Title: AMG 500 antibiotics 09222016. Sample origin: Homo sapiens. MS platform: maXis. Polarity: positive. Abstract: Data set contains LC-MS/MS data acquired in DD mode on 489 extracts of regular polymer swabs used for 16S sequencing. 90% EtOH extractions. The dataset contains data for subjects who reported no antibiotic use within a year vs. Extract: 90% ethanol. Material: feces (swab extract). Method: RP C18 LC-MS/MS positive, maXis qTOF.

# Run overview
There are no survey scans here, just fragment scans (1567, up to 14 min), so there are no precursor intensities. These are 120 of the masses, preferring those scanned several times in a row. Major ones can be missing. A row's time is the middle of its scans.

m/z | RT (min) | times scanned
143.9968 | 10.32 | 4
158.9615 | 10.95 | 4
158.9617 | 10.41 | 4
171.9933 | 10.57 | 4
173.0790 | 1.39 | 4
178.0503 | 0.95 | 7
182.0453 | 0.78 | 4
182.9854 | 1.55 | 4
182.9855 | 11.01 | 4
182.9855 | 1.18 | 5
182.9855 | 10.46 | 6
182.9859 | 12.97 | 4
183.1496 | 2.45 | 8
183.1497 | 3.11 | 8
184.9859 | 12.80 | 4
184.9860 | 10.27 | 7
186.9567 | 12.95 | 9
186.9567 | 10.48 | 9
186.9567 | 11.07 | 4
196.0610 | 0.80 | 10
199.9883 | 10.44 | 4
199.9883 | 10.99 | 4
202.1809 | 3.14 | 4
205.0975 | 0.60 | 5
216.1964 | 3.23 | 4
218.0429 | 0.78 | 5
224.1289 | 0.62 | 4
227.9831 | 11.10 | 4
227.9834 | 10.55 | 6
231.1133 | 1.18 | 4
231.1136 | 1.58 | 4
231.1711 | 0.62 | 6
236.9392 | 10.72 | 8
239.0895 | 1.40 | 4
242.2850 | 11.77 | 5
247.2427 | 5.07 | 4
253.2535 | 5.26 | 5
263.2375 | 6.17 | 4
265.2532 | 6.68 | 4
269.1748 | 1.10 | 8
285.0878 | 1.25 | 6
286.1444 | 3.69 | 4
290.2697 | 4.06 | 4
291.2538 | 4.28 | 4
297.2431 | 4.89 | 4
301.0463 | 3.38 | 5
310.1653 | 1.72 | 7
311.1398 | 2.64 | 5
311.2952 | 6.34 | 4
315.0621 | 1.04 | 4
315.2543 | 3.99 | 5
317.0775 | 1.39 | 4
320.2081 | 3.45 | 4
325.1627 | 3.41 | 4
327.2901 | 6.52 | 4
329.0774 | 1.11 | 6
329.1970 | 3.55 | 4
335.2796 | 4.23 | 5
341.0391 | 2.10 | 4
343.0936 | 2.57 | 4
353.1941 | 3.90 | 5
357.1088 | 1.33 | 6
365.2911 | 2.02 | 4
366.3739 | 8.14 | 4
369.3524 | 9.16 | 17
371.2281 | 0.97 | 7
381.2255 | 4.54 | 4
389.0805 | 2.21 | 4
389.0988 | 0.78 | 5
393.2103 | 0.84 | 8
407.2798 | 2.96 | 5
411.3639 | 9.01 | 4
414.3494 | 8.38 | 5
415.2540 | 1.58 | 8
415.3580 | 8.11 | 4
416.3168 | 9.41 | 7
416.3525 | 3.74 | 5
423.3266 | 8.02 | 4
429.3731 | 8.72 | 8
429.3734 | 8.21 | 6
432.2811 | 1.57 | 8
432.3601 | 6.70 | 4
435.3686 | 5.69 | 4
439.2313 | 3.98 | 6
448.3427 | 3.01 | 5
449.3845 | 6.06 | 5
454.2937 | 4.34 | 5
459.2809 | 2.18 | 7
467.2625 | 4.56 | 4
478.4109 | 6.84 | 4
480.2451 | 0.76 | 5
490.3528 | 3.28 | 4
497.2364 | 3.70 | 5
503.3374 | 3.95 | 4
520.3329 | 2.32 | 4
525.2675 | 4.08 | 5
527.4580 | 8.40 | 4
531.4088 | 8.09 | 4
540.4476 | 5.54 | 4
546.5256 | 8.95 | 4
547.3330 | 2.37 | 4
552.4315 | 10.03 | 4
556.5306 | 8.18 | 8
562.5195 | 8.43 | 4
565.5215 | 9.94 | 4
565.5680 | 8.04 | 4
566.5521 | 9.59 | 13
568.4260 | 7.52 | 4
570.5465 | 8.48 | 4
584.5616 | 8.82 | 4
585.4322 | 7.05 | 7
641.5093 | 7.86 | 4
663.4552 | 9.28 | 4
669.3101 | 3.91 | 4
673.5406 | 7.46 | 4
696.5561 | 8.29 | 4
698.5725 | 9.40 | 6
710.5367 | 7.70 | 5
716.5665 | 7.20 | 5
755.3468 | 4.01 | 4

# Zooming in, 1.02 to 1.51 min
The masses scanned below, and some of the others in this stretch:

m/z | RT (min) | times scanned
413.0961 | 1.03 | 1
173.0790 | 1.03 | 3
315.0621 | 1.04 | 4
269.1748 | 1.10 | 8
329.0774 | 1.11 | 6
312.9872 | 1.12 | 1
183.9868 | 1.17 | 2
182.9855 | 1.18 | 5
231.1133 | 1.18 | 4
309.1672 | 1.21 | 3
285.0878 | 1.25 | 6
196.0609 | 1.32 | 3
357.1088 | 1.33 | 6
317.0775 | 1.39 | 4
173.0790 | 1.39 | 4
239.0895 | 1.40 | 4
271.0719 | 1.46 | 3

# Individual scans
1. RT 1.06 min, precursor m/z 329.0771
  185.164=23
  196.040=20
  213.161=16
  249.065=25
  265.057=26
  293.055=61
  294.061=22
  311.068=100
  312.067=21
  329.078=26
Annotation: Tentative composition C16H13N2O6+. A better scan would help confirm this.

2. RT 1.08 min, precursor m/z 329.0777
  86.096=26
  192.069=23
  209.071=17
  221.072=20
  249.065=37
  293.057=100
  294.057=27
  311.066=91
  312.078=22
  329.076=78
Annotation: Tentative composition C16H13N2O6+.
Peak assignments: 209.071 C13H9N2O+ (loss of C3H4O5); 221.072 C14H9N2O+ (loss of C2H4O5); 249.065 C15H9N2O2+ (loss of CH4O4); 293.057 C16H9N2O4+ (loss of 2 H2O); 311.066 C16H11N2O5+ (loss of H2O); 329.076 C16H13N2O6+ precursor

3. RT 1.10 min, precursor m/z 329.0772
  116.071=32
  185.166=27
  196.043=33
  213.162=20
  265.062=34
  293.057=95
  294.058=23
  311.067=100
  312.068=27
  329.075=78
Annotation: Likely formula C16H12N2O6 ([M+H]+, ion C16H13N2O6+).
Peak assignments: 265.062 C15H9N2O3+ (loss of CH2O2 + H2O); 293.057 C16H9N2O4+ (loss of 2 H2O); 311.067 C16H11N2O5+ (loss of H2O); 329.075 C16H13N2O6+ precursor

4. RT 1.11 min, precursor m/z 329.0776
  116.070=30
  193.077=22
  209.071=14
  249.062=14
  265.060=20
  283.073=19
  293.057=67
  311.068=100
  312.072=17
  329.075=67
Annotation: Likely formula C16H12N2O6 ([M+H]+, ion C16H13N2O6+).

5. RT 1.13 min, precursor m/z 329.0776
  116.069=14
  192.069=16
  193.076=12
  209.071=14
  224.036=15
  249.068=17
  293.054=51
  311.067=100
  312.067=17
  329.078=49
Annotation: Tentative composition C16H13N2O6+. A better scan would help confirm this.
Peak assignments: 192.069 C13H8N2+•; 193.076 C13H9N2+ (loss of C3H4O6); 209.071 C13H9N2O+ (loss of C3H4O5); 293.054 C16H9N2O4+ (loss of 2 H2O); 311.067 C16H11N2O5+ (loss of H2O); 329.078 C16H13N2O6+ precursor

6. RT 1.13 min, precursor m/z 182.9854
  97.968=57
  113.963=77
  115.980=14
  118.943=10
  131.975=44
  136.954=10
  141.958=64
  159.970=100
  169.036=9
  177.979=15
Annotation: Likely inorganic or metal-containing ion.

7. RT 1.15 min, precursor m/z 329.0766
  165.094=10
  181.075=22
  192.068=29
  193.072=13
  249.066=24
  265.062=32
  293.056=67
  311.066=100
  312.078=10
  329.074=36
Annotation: Tentative composition C16H13N2O6+.
Peak assignments: 181.075 C12H9N2+ (loss of C4H4O6); 192.068 C13H8N2+•; 249.066 C15H9N2O2+ (loss of CH4O4); 265.062 C15H9N2O3+ (loss of CH2O2 + H2O); 293.056 C16H9N2O4+ (loss of 2 H2O); 311.066 C16H11N2O5+ (loss of H2O); 329.074 C16H13N2O6+ precursor

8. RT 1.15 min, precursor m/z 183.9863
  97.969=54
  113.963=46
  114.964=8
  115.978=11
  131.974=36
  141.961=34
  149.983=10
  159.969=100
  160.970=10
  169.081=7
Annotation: Likely inorganic or metal-containing ion.

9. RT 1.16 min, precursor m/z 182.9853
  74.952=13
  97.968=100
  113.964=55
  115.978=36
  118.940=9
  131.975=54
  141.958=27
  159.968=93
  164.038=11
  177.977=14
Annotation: Likely inorganic or metal-containing ion.

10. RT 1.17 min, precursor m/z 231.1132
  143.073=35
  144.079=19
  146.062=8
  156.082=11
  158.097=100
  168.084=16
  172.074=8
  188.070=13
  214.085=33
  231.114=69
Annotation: [M+H]+ of C13H14N2O2; best candidate, uncertain: Tetrahydroharman-3-carboxylic acid, CC1NC(C(=O)O)Cc2c1[nH]c1ccccc21. A better scan would help confirm this.
Peak assignments: 143.073 C10H9N+•; 158.097 C11H12N+ (loss of C2H3NO2); 188.070 C11H10NO2+ (loss of C2H5N); 214.085 C13H12NO2+ (loss of NH3); 231.114 C13H15N2O2+ precursor
Ranked candidates for C13H14N2O2 [M+H]+: Tetrahydroharman-3-carboxylic acid, CC1NC(C(=O)O)Cc2c1[nH]c1ccccc21, p=0.68; CC1c2c([nH]c3ccccc23)CNC1C(=O)O, p=0.03; none of these, p=0.29

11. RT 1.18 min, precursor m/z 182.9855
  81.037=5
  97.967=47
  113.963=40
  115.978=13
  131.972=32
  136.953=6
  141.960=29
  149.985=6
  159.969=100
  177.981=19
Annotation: Likely inorganic or metal-containing ion.

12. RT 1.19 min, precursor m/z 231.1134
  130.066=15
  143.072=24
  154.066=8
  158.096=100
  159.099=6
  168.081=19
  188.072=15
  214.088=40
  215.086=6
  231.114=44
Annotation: [M+H]+ of C13H14N2O2; best candidate, uncertain: Tetrahydroharman-3-carboxylic acid, CC1NC(C(=O)O)Cc2c1[nH]c1ccccc21.
Peak assignments: 130.066 C9H8N+ (loss of C4H7NO2); 143.072 C10H9N+•; 154.066 C11H8N+ (loss of C2H7NO2); 158.096 C11H12N+ (loss of C2H3NO2); 168.081 C12H10N+ (loss of CH5NO2); 188.072 C11H10NO2+ (loss of C2H5N); 231.114 C13H15N2O2+ precursor
Ranked candidates for C13H14N2O2 [M+H]+: Tetrahydroharman-3-carboxylic acid, CC1NC(C(=O)O)Cc2c1[nH]c1ccccc21, p=0.57; CC1c2c([nH]c3ccccc23)CNC1C(=O)O, p=0.04; none of these, p=0.39

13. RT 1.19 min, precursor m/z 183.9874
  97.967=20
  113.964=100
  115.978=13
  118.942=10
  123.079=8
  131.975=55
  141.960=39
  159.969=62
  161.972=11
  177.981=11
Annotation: Likely inorganic or metal-containing ion.

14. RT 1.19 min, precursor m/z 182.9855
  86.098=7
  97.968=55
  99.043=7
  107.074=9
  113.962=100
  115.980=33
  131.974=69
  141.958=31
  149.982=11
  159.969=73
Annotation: Likely inorganic or metal-containing ion.

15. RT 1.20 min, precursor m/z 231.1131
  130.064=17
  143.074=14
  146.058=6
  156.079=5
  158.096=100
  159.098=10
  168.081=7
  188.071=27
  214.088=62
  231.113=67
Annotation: [M+H]+ of C13H14N2O2; best candidate, uncertain: Tetrahydroharman-3-carboxylic acid, CC1NC(C(=O)O)Cc2c1[nH]c1ccccc21. Class: Harmala alkaloids. A better scan would help confirm this.
Peak assignments: 143.074 C10H9N+•; 158.096 C11H12N+ (loss of C2H3NO2); 168.081 C12H10N+ (loss of CH5NO2); 188.071 C11H10NO2+ (loss of C2H5N); 231.113 C13H15N2O2+ precursor
Ranked candidates for C13H14N2O2 [M+H]+: Tetrahydroharman-3-carboxylic acid, CC1NC(C(=O)O)Cc2c1[nH]c1ccccc21, p=0.68; CC1c2c([nH]c3ccccc23)CNC1C(=O)O, p=0.03; none of these, p=0.29

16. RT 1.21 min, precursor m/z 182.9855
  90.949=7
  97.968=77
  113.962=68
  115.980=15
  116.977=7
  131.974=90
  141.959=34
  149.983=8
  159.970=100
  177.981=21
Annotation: Likely inorganic or metal-containing ion.

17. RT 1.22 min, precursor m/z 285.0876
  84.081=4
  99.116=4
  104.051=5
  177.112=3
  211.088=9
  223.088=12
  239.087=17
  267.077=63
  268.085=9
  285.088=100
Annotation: Likely formula C15H12N2O4 ([M+H]+, ion C15H13N2O4+).
Peak assignments: 267.077 C15H11N2O3+ (loss of H2O); 268.085 C15H12N2O3+•; 285.088 C15H13N2O4+ precursor
Ranked candidates for C15H12N2O4 [M+H]+: Griseoluteic acid, COc1ccc(CO)c2nc3cccc(C(=O)O)c3nc12, p=0.07; 5-(2-hydroxyacetyl)-5,10-dihydrophenazine-1-carboxylic acid, O=C(O)c1cccc2c1Nc1ccccc1N2C(=O)CO, p=0.04; none of these, p=0.89

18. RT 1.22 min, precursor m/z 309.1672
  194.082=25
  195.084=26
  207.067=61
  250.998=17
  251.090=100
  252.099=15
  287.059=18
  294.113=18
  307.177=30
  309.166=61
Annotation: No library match. Formula: undetermined.

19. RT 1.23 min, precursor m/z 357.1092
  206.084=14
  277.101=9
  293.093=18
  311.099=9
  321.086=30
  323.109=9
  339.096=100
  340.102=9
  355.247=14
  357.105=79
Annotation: Likely formula C18H16N2O6 ([M+H]+, ion C18H17N2O6+).
Peak assignments: 206.084 C14H10N2+•; 293.093 C17H13N2O3+ (loss of CH2O2 + H2O); 321.086 C18H13N2O4+ (loss of 2 H2O); 339.096 C18H15N2O5+ (loss of H2O); 357.105 C18H17N2O6+ precursor

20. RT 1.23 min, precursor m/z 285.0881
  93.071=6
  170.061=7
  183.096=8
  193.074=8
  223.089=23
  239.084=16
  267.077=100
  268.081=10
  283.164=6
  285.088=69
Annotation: Likely formula C15H12N2O4 ([M+H]+, ion C15H13N2O4+).
Peak assignments: 93.071 C7H9+ (loss of C8H4N2O4); 170.061 C11H8NO+ (loss of C4H5NO3); 267.077 C15H11N2O3+ (loss of H2O); 285.088 C15H13N2O4+ precursor

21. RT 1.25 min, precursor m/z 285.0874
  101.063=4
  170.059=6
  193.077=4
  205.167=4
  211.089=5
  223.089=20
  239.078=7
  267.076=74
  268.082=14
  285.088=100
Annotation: Likely formula C15H12N2O4 ([M+H]+, ion C15H13N2O4+).
Peak assignments: 170.059 C11H8NO+ (loss of C4H5NO3); 193.077 C13H9N2+ (loss of C2H4O4); 267.076 C15H11N2O3+ (loss of H2O); 285.088 C15H13N2O4+ precursor

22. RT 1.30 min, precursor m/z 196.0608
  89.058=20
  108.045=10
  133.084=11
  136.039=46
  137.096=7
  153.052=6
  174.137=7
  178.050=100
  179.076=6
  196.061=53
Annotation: [M+H]+ of C9H9NO4; a weak lead is N-Acetyl Mesalazine, CC(=O)Nc1ccc(O)c(C(=O)O)c1 or something close to it. A better scan would help confirm this.
Peak assignments: 108.045 C6H6NO+ (loss of C3H4O3); 136.039 C7H6NO2+ (loss of C2H4O2); 178.050 C9H8NO3+ (loss of H2O); 196.061 C9H10NO4+ precursor
Ranked candidates for C9H9NO4 [M+H]+: N-Acetyl Mesalazine, CC(=O)Nc1ccc(O)c(C(=O)O)c1, p=0.35; 4-acetamidosalicylic acid, CC(=O)Nc1ccc(C(=O)O)c(O)c1, p=0.06; none of these, p=0.59

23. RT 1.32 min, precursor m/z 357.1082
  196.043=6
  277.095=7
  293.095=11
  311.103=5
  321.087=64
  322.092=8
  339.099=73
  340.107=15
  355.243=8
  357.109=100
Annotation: Likely formula C18H16N2O6 ([M+H]+, ion C18H17N2O6+).
Peak assignments: 277.095 C17H13N2O2+ (loss of CH4O4); 311.103 C17H15N2O4+ (loss of CH2O2); 321.087 C18H13N2O4+ (loss of 2 H2O); 339.099 C18H15N2O5+ (loss of H2O); 340.107 C18H16N2O5+•; 357.109 C18H17N2O6+ precursor
Ranked candidates for C18H16N2O6 [M+H]+: minocromil, CCCc1c2nc(C(=O)O)cc(NC)c2cc2c(=O)cc(C(=O)O)oc12, p=0.06; CC1(C)C=Cc2cc(-c3c(C(=O)O)c(N)[nH]c(=O)c3C(=O)O)ccc2O1, p=0.03; CCCCc1cc2c(=O)cc(C(=O)O)[nH]c2c2c(=O)cc(C(=O)O)[nH]c12, p=0.03; none of these, p=0.88

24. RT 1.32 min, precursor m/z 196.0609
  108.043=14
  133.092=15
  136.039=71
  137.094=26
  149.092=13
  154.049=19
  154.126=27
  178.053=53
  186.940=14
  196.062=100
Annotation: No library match. Formula: undetermined. Neutral losses: C2H2O to 154.049, C2H4O2 to 136.039. By mass alone: 149.092 C5H13N2O3+.

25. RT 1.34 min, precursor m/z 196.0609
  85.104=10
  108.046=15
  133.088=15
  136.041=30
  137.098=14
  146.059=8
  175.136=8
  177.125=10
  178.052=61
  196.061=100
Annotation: Ion formula C9H10NO4+; adduct and structure open.

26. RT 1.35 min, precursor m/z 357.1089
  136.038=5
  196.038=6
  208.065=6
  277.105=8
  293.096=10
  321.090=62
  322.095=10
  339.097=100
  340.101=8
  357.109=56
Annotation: Likely formula C18H16N2O6 ([M+H]+, ion C18H17N2O6+). A better scan would help confirm this.
Peak assignments: 339.097 C18H15N2O5+ (loss of H2O); 357.109 C18H17N2O6+ precursor

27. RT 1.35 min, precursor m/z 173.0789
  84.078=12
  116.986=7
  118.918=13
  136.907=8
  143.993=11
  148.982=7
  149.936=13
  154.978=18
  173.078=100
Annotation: Tentative composition C6H14NaO4+. This ion alone may not settle the call.

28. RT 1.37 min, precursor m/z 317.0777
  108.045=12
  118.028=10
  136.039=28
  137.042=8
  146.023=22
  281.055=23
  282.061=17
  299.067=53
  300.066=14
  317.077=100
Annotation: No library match. Formula: undetermined. Neutral losses: H2O to 299.067, 2 H2O to 281.055.

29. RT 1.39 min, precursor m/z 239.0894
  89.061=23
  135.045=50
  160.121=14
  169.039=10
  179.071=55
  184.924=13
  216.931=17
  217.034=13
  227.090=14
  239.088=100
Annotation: Tentative composition C10H16NaO5+.
Peak assignments: 89.061 C4H9O2+ (loss of C6H7NaO3); 135.045 C8H7O2+; 179.071 C10H11O3+; 239.088 C10H16NaO5+ precursor

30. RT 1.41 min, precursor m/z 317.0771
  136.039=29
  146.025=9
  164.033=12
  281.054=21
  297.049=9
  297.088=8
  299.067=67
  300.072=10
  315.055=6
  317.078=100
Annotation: Tentative composition C15H13N2O6+.
Peak assignments: 136.039 C7H6NO2+ (loss of C8H7NO4); 164.033 C8H6NO3+ (loss of C7H7NO3); 281.054 C15H9N2O4+ (loss of 2 H2O); 299.067 C15H11N2O5+ (loss of H2O); 317.078 C15H13N2O6+ precursor

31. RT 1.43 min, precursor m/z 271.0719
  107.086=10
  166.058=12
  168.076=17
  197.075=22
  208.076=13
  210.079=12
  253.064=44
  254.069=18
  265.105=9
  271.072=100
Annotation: Ion formula C14H11N2O4+; adduct and structure open. A better scan would help confirm this.

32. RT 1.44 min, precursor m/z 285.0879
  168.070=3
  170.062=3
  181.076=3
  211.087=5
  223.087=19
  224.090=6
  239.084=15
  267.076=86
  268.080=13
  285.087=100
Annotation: Likely formula C15H12N2O4 ([M+H]+, ion C15H13N2O4+). A better scan would help confirm this.
Peak assignments: 211.087 C13H11N2O+ (loss of C2H2O3); 223.087 C14H11N2O+ (loss of CH2O3); 267.076 C15H11N2O3+ (loss of H2O); 285.087 C15H13N2O4+ precursor

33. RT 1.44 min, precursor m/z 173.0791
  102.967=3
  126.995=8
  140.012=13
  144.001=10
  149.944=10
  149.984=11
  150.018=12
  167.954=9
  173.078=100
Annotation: Tentative composition C6H14NaO4+. This ion alone may not settle the call.

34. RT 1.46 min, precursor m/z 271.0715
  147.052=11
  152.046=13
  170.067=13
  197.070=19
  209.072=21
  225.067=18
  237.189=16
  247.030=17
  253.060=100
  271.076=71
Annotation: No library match. Formula candidates: C14H11N2O4+, score 0.93. The first would be C14H10N2O4 as [M+H]+. If C14H11N2O4+: fragment formulas: 253.060 C14H9N2O3+, 225.067 C13H9N2O2+, 209.072 C13H9N2O+, 197.070 C12H9N2O+. Neutral losses: H2O to 253.060, CH2O2 to 225.067, C2H2O3 to 197.070.

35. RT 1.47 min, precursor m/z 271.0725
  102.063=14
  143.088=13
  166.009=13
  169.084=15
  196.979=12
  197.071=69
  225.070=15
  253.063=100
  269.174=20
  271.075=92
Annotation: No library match. Formula candidates: C9H16N2NaO4S+, score 0.12. Neutral losses: C2H2O3 to 197.071.

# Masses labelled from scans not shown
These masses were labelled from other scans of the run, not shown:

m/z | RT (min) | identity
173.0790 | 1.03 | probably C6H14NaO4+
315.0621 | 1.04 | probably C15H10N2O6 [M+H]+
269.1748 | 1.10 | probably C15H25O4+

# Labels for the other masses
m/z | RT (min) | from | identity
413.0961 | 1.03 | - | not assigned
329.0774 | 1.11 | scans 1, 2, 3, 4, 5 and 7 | probably C16H12N2O6 [M+H]+
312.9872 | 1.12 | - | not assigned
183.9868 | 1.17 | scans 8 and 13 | probably an inorganic or metal-containing ion
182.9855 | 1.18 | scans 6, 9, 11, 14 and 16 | probably an inorganic or metal-containing ion
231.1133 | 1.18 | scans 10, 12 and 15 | tentatively Tetrahydroharman-3-carboxylic acid, C13H14N2O2 [M+H]+
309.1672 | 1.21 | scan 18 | not assigned
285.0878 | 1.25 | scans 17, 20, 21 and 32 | probably C15H12N2O4 [M+H]+
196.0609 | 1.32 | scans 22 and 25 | tentatively N-Acetyl Mesalazine or an isomer, C9H9NO4 [M+H]+
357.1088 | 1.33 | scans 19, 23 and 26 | probably C18H16N2O6 [M+H]+
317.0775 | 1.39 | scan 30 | tentatively C15H13N2O6+
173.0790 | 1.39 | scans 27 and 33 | tentatively C6H14NaO4+
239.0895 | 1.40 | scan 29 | tentatively C10H16NaO5+
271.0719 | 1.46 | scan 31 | probably C14H11N2O4+